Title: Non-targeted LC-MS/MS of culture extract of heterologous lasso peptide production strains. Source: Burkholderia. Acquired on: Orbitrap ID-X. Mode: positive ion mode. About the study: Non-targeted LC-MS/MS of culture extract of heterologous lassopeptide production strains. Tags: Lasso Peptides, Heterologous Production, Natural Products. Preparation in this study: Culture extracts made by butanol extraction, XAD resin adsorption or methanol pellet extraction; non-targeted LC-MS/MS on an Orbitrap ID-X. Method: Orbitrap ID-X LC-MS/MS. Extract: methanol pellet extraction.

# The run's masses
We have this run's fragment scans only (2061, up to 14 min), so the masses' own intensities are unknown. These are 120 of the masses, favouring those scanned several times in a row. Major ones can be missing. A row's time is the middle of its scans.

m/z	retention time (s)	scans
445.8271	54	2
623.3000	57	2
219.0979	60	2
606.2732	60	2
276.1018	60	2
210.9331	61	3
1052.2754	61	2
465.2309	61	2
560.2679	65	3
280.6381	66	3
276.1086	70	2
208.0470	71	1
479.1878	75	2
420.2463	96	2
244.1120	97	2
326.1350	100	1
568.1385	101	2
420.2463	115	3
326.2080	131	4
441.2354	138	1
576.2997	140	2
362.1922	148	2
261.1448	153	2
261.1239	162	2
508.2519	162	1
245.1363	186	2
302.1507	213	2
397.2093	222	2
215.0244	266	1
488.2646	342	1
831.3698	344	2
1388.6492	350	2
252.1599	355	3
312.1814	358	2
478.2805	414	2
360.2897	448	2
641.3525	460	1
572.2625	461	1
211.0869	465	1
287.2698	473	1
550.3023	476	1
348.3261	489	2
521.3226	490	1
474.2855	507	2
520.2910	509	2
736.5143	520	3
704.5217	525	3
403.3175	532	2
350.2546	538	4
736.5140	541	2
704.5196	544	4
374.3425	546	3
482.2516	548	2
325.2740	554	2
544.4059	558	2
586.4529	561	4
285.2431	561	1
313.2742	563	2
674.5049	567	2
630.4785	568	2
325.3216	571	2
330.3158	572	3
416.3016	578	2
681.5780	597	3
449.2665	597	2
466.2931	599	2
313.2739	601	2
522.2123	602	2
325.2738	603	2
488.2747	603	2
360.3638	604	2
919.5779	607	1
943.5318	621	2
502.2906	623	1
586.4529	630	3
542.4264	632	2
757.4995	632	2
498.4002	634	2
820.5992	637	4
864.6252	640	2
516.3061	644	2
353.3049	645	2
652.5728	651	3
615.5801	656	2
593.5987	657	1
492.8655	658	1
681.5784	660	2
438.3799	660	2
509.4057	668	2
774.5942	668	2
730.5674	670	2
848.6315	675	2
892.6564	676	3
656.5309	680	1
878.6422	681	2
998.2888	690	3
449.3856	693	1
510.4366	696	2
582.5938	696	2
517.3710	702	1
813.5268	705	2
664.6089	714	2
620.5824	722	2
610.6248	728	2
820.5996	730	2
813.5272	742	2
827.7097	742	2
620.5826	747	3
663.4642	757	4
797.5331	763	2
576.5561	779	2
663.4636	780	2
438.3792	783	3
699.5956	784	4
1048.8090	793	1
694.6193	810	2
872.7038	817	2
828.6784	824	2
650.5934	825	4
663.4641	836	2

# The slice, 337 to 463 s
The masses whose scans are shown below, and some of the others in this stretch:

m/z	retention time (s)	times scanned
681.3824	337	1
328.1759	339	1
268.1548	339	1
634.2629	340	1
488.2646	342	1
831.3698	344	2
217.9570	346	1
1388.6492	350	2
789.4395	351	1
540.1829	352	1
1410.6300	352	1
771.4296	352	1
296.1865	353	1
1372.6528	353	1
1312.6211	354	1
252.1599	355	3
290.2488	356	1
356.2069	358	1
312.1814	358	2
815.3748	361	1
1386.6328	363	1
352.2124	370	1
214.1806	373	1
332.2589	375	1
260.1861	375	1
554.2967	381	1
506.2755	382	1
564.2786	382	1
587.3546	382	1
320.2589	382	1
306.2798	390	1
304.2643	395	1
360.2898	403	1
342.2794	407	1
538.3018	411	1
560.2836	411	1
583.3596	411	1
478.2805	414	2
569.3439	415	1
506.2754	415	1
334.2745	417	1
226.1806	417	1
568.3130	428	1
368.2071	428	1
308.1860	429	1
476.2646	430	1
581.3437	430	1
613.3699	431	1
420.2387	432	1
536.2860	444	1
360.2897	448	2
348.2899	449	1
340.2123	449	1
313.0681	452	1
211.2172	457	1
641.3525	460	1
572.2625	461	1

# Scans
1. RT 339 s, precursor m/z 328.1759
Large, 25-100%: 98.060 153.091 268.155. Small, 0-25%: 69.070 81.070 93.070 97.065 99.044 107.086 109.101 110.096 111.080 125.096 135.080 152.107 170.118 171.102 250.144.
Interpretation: Ion formula C16H26NO6+; adduct and structure open. Confidence 0.97.
Peak formulas, by exact mass: 268.155 = C14H22NO4+ (loss of C2H4O2); 250.144 = C14H20NO3+ (loss of C2H6O3); 171.102 = C9H15O3+ (loss of C7H11NO3); 170.118 = C9H16NO2+ (loss of C7H10O4); 153.091 = C9H13O2+ (loss of C7H13NO4); 152.107 = C9H14NO+ (loss of C7H12O5); 135.080 = C9H11O+ (loss of C7H15NO5); 125.096 = C8H13O+; 111.080 = C7H11O+; 110.096 = C7H12N+; 107.086 = C8H11+; 99.044 = C5H7O2+; 98.060 = C5H8NO+; 97.065 = C6H9O+; 93.070 = C7H9+; 81.070 = C6H9+; 69.070 = C5H9+

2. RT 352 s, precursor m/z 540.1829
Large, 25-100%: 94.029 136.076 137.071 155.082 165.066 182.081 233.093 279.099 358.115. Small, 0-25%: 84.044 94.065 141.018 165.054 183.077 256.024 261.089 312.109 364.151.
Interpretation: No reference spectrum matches. No formula scored well. By mass alone: 155.082 C7H11N2O2+, 141.018 C6H5O4+, 137.071 C7H9N2O+, 136.076 C8H10NO+, 94.065 C6H8N+, 94.029 C5H4NO+, 84.044 C4H6NO+. Often a marker: 136.076 (tyrosine immonium); isomers are possible.

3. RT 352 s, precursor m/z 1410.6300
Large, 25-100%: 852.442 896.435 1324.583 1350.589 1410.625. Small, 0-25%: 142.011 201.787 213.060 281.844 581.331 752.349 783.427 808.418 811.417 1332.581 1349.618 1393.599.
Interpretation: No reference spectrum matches. No formula scored well. Neutral losses: NH3 to 1393.599, C6H6 to 1332.581.

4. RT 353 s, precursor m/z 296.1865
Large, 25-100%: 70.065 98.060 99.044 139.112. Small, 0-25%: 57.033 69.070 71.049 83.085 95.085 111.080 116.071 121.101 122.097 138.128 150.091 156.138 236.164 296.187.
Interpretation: Tentative composition C16H26NO4+. Confidence 0.84.
Peak formulas, by exact mass: 296.187 = precursor; 236.164 = C14H22NO2+ (loss of C2H4O2); 156.138 = C9H18NO+ (loss of C7H8O3); 150.091 = C9H12NO+ (loss of C7H14O3); 139.112 = C9H15O+ (loss of C7H11NO3); 138.128 = C9H16N+ (loss of C7H10O4); 122.097 = C8H12N+ (loss of C8H14O4); 121.101 = C9H13+ (loss of C7H13NO4); 116.071 = C5H10NO2+ (loss of C11H16O2); 111.080 = C7H11O+ (loss of C9H15NO3); 99.044 = C5H7O2+ (loss of C11H19NO2); 98.060 = C5H8NO+ (loss of C11H18O3); 95.085 = C7H11+; 83.085 = C6H11+; 71.049 = C4H7O+; 70.065 = C4H8N+; 69.070 = C5H9+; 57.033 = C3H5O+

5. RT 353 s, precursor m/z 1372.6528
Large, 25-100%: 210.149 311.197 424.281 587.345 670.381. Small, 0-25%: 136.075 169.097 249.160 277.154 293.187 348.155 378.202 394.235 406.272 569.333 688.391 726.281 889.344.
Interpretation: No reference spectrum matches. No formula scored well. By mass alone: 169.097 C8H13N2O2+, 136.075 C8H10NO+.

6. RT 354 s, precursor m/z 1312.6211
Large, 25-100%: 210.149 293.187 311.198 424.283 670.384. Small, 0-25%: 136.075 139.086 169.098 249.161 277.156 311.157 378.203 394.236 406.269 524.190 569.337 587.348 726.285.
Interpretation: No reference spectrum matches. No formula scored well. By mass alone: 139.086 C7H11N2O+, 136.075 C8H10NO+. Often a marker: 136.075 (tyrosine immonium); isomers are possible.

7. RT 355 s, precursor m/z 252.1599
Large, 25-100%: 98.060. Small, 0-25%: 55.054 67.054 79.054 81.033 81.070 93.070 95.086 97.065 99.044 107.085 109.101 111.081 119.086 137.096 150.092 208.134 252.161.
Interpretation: Ion formula C14H22NO3+; adduct and structure open. Confidence 0.99.
Peak formulas, by exact mass: 252.161 = precursor; 150.092 = C9H12NO+ (loss of C5H10O2); 137.096 = C9H13O+ (loss of C5H9NO2); 119.086 = C9H11+ (loss of C5H11NO3); 111.081 = C7H11O+ (loss of C7H11NO2); 109.101 = C8H13+ (loss of C6H9NO3); 107.085 = C8H11+ (loss of C6H11NO3); 99.044 = C5H7O2+ (loss of C9H15NO); 98.060 = C5H8NO+ (loss of C9H14O2); 97.065 = C6H9O+ (loss of C8H13NO2); 95.086 = C7H11+ (loss of C7H11NO3); 93.070 = C7H9+ (loss of C7H13NO3); 81.070 = C6H9+ (loss of C8H13NO3); 81.033 = C5H5O+ (loss of C9H17NO2); 79.054 = C6H7+ (loss of C8H15NO3); 67.054 = C5H7+ (loss of C9H15NO3); 55.054 = C4H7+ (loss of C10H15NO3)

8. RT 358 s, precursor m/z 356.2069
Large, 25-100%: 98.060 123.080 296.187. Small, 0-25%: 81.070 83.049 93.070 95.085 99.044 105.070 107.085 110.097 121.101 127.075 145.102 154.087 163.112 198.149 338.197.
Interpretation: Ion formula C18H30NO6+; adduct and structure open. Confidence 0.93.
Peak formulas, by exact mass: 338.197 = C18H28NO5+ (loss of H2O); 198.149 = C11H20NO2+ (loss of C7H10O4); 163.112 = C11H15O+ (loss of C7H15NO5); 154.087 = C8H12NO2+; 145.102 = C11H13+; 127.075 = C7H11O2+; 123.080 = C8H11O+; 121.101 = C9H13+; 110.097 = C7H12N+; 107.085 = C8H11+; 105.070 = C8H9+; 99.044 = C5H7O2+; 98.060 = C5H8NO+; 95.085 = C7H11+; 93.070 = C7H9+; 83.049 = C5H7O+; 81.070 = C6H9+

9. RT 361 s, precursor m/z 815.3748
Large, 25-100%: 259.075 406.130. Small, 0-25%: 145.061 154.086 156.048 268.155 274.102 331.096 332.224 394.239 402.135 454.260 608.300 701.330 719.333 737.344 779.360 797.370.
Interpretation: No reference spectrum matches. No formula scored well. By mass alone: 154.086 C8H12NO2+, 145.061 C5H9N2O3+.

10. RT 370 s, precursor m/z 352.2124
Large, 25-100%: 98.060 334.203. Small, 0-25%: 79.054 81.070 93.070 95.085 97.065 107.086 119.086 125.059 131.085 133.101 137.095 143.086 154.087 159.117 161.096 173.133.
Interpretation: Ion C19H30NO5+, likely [M+H]+ of C19H29NO5; structure open. Confidence 0.92.
Peak formulas, by exact mass: 173.133 = C13H17+ (loss of C6H13NO5); 161.096 = C11H13O+ (loss of C8H17NO4); 159.117 = C12H15+ (loss of C7H15NO5); 143.086 = C11H11+; 137.095 = C9H13O+; 131.085 = C10H11+; 125.059 = C7H9O2+; 119.086 = C9H11+; 107.086 = C8H11+; 98.060 = C5H8NO+; 97.065 = C6H9O+; 95.085 = C7H11+; 93.070 = C7H9+; 81.070 = C6H9+; 79.054 = C6H7+
Possible structures for C19H29NO5 [M+H]+ (probability): CC(=O)OC(C)C=CC(=O)NC1CC(C)C(CC=C(C)C=O)OC1C (0.11); CC(C=CC(=O)O)=CCC1OC(C)C(NC(=O)C=CC(C)O)CC1C (in silico) (0.04); other (0.85)

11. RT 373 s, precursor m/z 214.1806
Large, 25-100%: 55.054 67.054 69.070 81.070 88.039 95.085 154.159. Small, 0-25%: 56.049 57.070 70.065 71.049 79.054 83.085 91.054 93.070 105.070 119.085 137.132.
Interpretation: Ion formula C12H24NO2+; adduct and structure open. Confidence 1.00.
Peak formulas, by exact mass: 154.159 = C10H20N+ (loss of C2H4O2); 137.132 = C10H17+ (loss of C2H7NO2); 119.085 = C9H11+; 105.070 = C8H9+; 95.085 = C7H11+ (loss of C5H13NO2); 93.070 = C7H9+; 91.054 = C7H7+; 88.039 = C3H6NO2+ (loss of C9H18); 83.085 = C6H11+ (loss of C6H13NO2); 81.070 = C6H9+ (loss of C6H15NO2); 79.054 = C6H7+; 71.049 = C4H7O+ (loss of C8H17NO); 70.065 = C4H8N+ (loss of C8H16O2); 69.070 = C5H9+ (loss of C7H15NO2); 67.054 = C5H7+ (loss of C7H17NO2); 57.070 = C4H9+ (loss of C8H15NO2); 56.049 = C3H6N+ (loss of C9H18O2); 55.054 = C4H7+ (loss of C8H17NO2)

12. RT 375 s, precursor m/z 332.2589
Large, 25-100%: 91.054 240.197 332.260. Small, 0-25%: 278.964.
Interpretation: Ion formula C21H34NO2+; adduct and structure open. Confidence 0.99.
Peak formulas, by exact mass: 332.260 = precursor; 240.197 = C14H26NO2+ (loss of C7H8); 91.054 = C7H7+

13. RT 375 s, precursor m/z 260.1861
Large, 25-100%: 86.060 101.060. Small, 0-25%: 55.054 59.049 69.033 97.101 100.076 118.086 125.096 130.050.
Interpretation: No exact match. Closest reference: Val-C9:0, CCCCCCCCC(=O)NC(C(=O)O)C(C)C ([M+H]+ 258.2064), shifted by +1.9793 (+O -CH2). 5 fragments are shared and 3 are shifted. So [M+H]+ of C13H25NO4. The formula is firmer than the structure.
Peak formulas, by exact mass: 125.096 = C8H13O+ (loss of C5H13NO3); 118.086 = C5H12NO2+ (loss of C8H14O2); 101.060 = C5H9O2+ (loss of C8H17NO2); 100.076 = C5H10NO+ (loss of C8H16O3); 86.060 = C4H8NO+ (loss of C9H18O3); 69.033 = C4H5O+ (loss of C9H21NO3); 59.049 = C3H7O+; 55.054 = C4H7+

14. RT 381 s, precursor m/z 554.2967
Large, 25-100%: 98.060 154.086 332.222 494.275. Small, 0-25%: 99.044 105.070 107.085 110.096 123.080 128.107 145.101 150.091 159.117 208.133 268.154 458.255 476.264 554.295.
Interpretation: Ion formula C28H44NO10+; adduct and structure open. Confidence 0.99.
Peak formulas, by exact mass: 554.295 = precursor; 494.275 = C26H40NO8+ (loss of C2H4O2); 476.264 = C26H38NO7+ (loss of C2H6O3); 458.255 = C26H36NO6+; 332.222 = C20H30NO3+; 268.154 = C14H22NO4+; 208.133 = C12H18NO2+; 159.117 = C12H15+; 154.086 = C8H12NO2+; 150.091 = C9H12NO+; 145.101 = C11H13+; 128.107 = C7H14NO+; 123.080 = C8H11O+; 110.096 = C7H12N+; 107.085 = C8H11+; 105.070 = C8H9+; 99.044 = C5H7O2+; 98.060 = C5H8NO+

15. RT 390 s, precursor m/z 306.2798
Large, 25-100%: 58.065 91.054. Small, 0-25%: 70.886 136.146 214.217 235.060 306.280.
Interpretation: Ion C20H36NO+, likely [M]+ of C20H36NO; structure open. Confidence 0.83.
Peak formulas, by exact mass: 306.280 = precursor; 214.217 = C13H28NO+ (loss of C7H8); 91.054 = C7H7+; 58.065 = C3H8N+
Possible structures for C20H36NO [M]+ (probability): CCCCCCCCCCCC[N+](C)(O)Cc1ccccc1 (in silico) (0.07); C[N+](C)(CCCCCCCCCCCO)Cc1ccccc1 (in silico) (0.06); other (0.87)

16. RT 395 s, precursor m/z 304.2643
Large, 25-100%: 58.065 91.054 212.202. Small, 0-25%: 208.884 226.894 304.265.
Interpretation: Ion C20H34NO+, likely [M]+ of C20H34NO; structure open. Confidence 0.95.
Peak formulas, by exact mass: 304.265 = precursor; 212.202 = C13H26NO+ (loss of C7H8); 91.054 = C7H7+; 58.065 = C3H8N+
Possible structures for C20H34NO [M]+ (probability): CC(=O)CCCCCCCCC[N+](C)(C)Cc1ccccc1 (in silico) (0.22); other (0.78)

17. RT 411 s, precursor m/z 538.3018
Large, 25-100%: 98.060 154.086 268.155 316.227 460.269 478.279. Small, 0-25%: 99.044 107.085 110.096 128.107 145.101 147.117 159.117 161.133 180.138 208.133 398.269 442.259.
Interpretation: Ion C28H44NO9+, likely [M+H]+ of C28H43NO9; structure open. Confidence 0.95.
Peak formulas, by exact mass: 478.279 = C26H40NO7+ (loss of C2H4O2); 460.269 = C26H38NO6+ (loss of C2H6O3); 442.259 = C26H36NO5+; 398.269 = C25H36NO3+ (loss of C3H8O6); 316.227 = C20H30NO2+; 268.155 = C14H22NO4+; 208.133 = C12H18NO2+; 180.138 = C11H18NO+; 161.133 = C12H17+; 159.117 = C12H15+; 154.086 = C8H12NO2+; 147.117 = C11H15+; 145.101 = C11H13+; 128.107 = C7H14NO+; 110.096 = C7H12N+; 107.085 = C8H11+; 99.044 = C5H7O2+; 98.060 = C5H8NO+
Possible structures for C28H43NO9 [M+H]+ (probability): CC(=O)OC(C)C=CC(=O)NC1CC(C)C(CC=C(C)C=CC2CC(O)(CO)CC(CC(=O)O)O2)OC1C (in silico) (0.06); CCC(=O)OC(C)C=CC(=O)NC1CC(C)C(CC=C(C)C=CC2OC(C)(O)C(O)C3(CO3)C2O)OC1C (0.06); CC(=O)OC(C)C=CC(=O)NC1CC(C)C(CC=C(C)C=CC2OC(CC(=O)O)CC(CO)C2O)OC1C (0.04); other (0.84)

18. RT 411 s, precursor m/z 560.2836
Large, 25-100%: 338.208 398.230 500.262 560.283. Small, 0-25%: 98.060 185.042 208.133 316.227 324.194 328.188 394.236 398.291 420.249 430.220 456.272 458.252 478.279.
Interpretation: Appears at about the same time as scan 17, and the two masses fit one molecule, C28H43NO9, as [M+H]+ there and [M+Na]+ here. That would make the ion C28H43NNaO9+.
Peak formulas, by exact mass: 560.283 = precursor; 500.262 = C26H39NNaO7+ (loss of C2H4O2); 456.272 = C25H39NNaO5+ (loss of C3H4O4); 430.220 = C22H33NNaO6+ (loss of C6H10O3); 398.230 = C22H33NNaO4+ (loss of C6H10O5); 338.208 = C20H29NNaO2+; 328.188 = C18H27NNaO3+; 316.227 = C20H30NO2+; 185.042 = C6H10NaO5+; 98.060 = C5H8NO+
Possible structures for C28H43NO9 [M+Na]+ (probability): CC(=O)OC(C)C=CC(=O)NC1CC(C)C(CC=C(C)C=CC2CC(O)(CO)CC(CC(=O)O)O2)OC1C (in silico) (0.12); CC(=O)OC(C)C=CC(=O)NC1CC(C)C(CC=C(C)C=CC2CC(C)(O)CC(O)(CC(=O)O)O2)OC1C (0.09); COC(=O)CC1CC(O)C(O)C(C=CC(C)=CCC2OC(C)C(NC(=O)C=CC(C)OC(C)=O)CC2C)O1 (0.03); other (0.76)

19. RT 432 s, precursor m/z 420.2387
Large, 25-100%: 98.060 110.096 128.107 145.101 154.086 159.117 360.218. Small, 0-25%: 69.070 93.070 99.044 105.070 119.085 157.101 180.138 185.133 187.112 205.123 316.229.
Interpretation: Ion formula C23H34NO6+; adduct and structure open. Confidence 0.98.
Peak formulas, by exact mass: 360.218 = C21H30NO4+ (loss of C2H4O2); 187.112 = C13H15O+; 185.133 = C14H17+; 180.138 = C11H18NO+; 159.117 = C12H15+; 157.101 = C12H13+; 154.086 = C8H12NO2+; 145.101 = C11H13+; 128.107 = C7H14NO+; 119.085 = C9H11+; 110.096 = C7H12N+; 105.070 = C8H9+; 99.044 = C5H7O2+; 98.060 = C5H8NO+; 93.070 = C7H9+; 69.070 = C5H9+

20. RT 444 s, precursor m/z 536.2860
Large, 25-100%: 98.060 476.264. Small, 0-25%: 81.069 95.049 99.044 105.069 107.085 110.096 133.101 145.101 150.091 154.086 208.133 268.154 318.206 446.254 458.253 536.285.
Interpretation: Ion formula C28H42NO9+; adduct and structure open. Confidence 1.00.
Peak formulas, by exact mass: 536.285 = precursor; 476.264 = C26H38NO7+ (loss of C2H4O2); 458.253 = C26H36NO6+ (loss of C2H6O3); 446.254 = C25H36NO6+ (loss of C3H6O3); 318.206 = C19H28NO3+; 268.154 = C14H22NO4+; 208.133 = C12H18NO2+; 154.086 = C8H12NO2+; 150.091 = C9H12NO+; 145.101 = C11H13+; 110.096 = C7H12N+; 107.085 = C8H11+; 105.069 = C8H9+; 99.044 = C5H7O2+; 98.060 = C5H8NO+; 95.049 = C6H7O+; 81.069 = C6H9+

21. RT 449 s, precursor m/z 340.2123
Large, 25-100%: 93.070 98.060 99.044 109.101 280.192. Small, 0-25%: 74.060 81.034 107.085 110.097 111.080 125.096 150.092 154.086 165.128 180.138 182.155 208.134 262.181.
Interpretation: Ion C18H30NO5+, likely [M+H]+ of C18H29NO5; structure open. Confidence 0.85.
Peak formulas, by exact mass: 208.134 = C12H18NO2+ (loss of C6H12O3); 182.155 = C11H20NO+ (loss of C7H10O4); 180.138 = C11H18NO+ (loss of C7H12O4); 165.128 = C11H17O+ (loss of C7H13NO4); 154.086 = C8H12NO2+ (loss of C10H18O3); 150.092 = C9H12NO+ (loss of C9H18O4); 125.096 = C8H13O+; 111.080 = C7H11O+; 110.097 = C7H12N+; 109.101 = C8H13+; 107.085 = C8H11+; 99.044 = C5H7O2+; 98.060 = C5H8NO+; 93.070 = C7H9+; 81.034 = C5H5O+; 74.060 = C3H8NO+

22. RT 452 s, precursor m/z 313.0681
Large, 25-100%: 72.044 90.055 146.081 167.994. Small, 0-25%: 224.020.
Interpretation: Ion C13H17N2O3S2+, likely [M+H]+ of C13H16N2O3S2; structure open. Confidence 0.95.
Peak formulas, by exact mass: 224.020 = C10H10NOS2+ (loss of C3H7NO2); 167.994 = C7H6NS2+ (loss of C6H11NO3); 146.081 = C6H12NO3+ (loss of C7H5NS2); 90.055 = C3H8NO2+; 72.044 = C3H6NO+

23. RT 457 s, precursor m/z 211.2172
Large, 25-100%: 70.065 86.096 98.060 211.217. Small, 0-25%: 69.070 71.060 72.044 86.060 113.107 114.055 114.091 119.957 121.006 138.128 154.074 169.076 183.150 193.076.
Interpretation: Ion formula C13H27N2+; adduct and structure open. Confidence 0.98.
Peak formulas, by exact mass: 211.217 = precursor; 138.128 = C9H16N+ (loss of C4H11N); 86.096 = C5H12N+ (loss of C8H15N); 70.065 = C4H8N+ (loss of C9H19N)

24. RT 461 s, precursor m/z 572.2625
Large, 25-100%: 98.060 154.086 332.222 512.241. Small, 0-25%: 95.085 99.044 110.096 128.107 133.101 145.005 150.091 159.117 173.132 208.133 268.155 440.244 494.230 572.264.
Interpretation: Ion C28H43ClNO9+, likely [M+H]+ of C28H42ClNO9; structure open. Confidence 0.93.
Peak formulas, by exact mass: 572.264 = precursor; 512.241 = C26H39ClNO7+ (loss of C2H4O2); 494.230 = C26H37ClNO6+ (loss of C2H6O3); 440.244 = C26H34NO5+; 332.222 = C20H30NO3+; 268.155 = C14H22NO4+; 208.133 = C12H18NO2+; 173.132 = C13H17+; 159.117 = C12H15+; 154.086 = C8H12NO2+; 150.091 = C9H12NO+; 145.005 = C6H6ClO2+; 128.107 = C7H14NO+; 110.096 = C7H12N+; 99.044 = C5H7O2+; 98.060 = C5H8NO+; 95.085 = C7H11+
Possible structures for C28H42ClNO9 [M+H]+ (probability): Thailanstatin B, CC(=O)OC(C)C=CC(=O)NC1CC(C)C(CC=C(C)C=CC2OC(CC(=O)O)CC(O)(CCl)C2O)OC1C (0.56); other (0.44)

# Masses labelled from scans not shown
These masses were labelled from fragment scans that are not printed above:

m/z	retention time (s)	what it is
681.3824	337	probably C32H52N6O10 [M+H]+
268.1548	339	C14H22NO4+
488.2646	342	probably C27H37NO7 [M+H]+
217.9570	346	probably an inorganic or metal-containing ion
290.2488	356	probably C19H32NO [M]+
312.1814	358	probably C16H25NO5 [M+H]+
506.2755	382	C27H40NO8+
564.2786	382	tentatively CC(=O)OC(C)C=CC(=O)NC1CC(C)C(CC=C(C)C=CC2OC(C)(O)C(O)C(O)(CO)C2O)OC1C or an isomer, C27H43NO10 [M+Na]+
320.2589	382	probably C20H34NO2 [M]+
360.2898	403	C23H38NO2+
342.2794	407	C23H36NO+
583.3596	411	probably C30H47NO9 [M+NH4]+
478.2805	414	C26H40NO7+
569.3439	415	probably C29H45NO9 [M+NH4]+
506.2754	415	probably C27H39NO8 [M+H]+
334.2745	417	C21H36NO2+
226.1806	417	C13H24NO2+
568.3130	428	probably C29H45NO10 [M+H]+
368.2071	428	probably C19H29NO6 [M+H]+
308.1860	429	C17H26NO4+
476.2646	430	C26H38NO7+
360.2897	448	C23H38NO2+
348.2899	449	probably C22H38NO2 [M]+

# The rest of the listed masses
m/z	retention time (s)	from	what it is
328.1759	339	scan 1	C16H26NO6+
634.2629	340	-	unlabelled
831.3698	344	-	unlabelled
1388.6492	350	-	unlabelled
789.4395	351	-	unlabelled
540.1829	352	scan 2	unlabelled
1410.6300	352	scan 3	unlabelled
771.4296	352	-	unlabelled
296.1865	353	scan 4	tentatively C16H26NO4+
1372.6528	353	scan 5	unlabelled
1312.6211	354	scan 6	unlabelled
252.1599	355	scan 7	C14H22NO3+
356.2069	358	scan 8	C18H30NO6+
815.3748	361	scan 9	unlabelled
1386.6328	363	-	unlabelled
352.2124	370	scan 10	probably C19H29NO5 [M+H]+
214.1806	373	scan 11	C12H24NO2+
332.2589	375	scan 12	C21H34NO2+
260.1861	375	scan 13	probably C13H25NO4 [M+H]+
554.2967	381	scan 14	C28H44NO10+
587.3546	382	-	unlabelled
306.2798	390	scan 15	probably C20H36NO [M]+
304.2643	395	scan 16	probably C20H34NO [M]+
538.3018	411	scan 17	probably C28H43NO9 [M+H]+
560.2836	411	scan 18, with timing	probably [M+Na]+ of the molecule that gives 538.3018 (C28H43NO9)
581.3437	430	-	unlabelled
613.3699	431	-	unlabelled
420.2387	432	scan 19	C23H34NO6+
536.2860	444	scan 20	C28H42NO9+
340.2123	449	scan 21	probably C18H29NO5 [M+H]+
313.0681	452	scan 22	probably C13H16N2O3S2 [M+H]+
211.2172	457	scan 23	C13H27N2+
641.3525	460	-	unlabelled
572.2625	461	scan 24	probably C28H42ClNO9 [M+H]+

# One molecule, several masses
- At 411 s, 2 masses probably come from one molecule, C28H43NO9: 538.3018 [M+H]+ and 560.2836 [M+Na]+.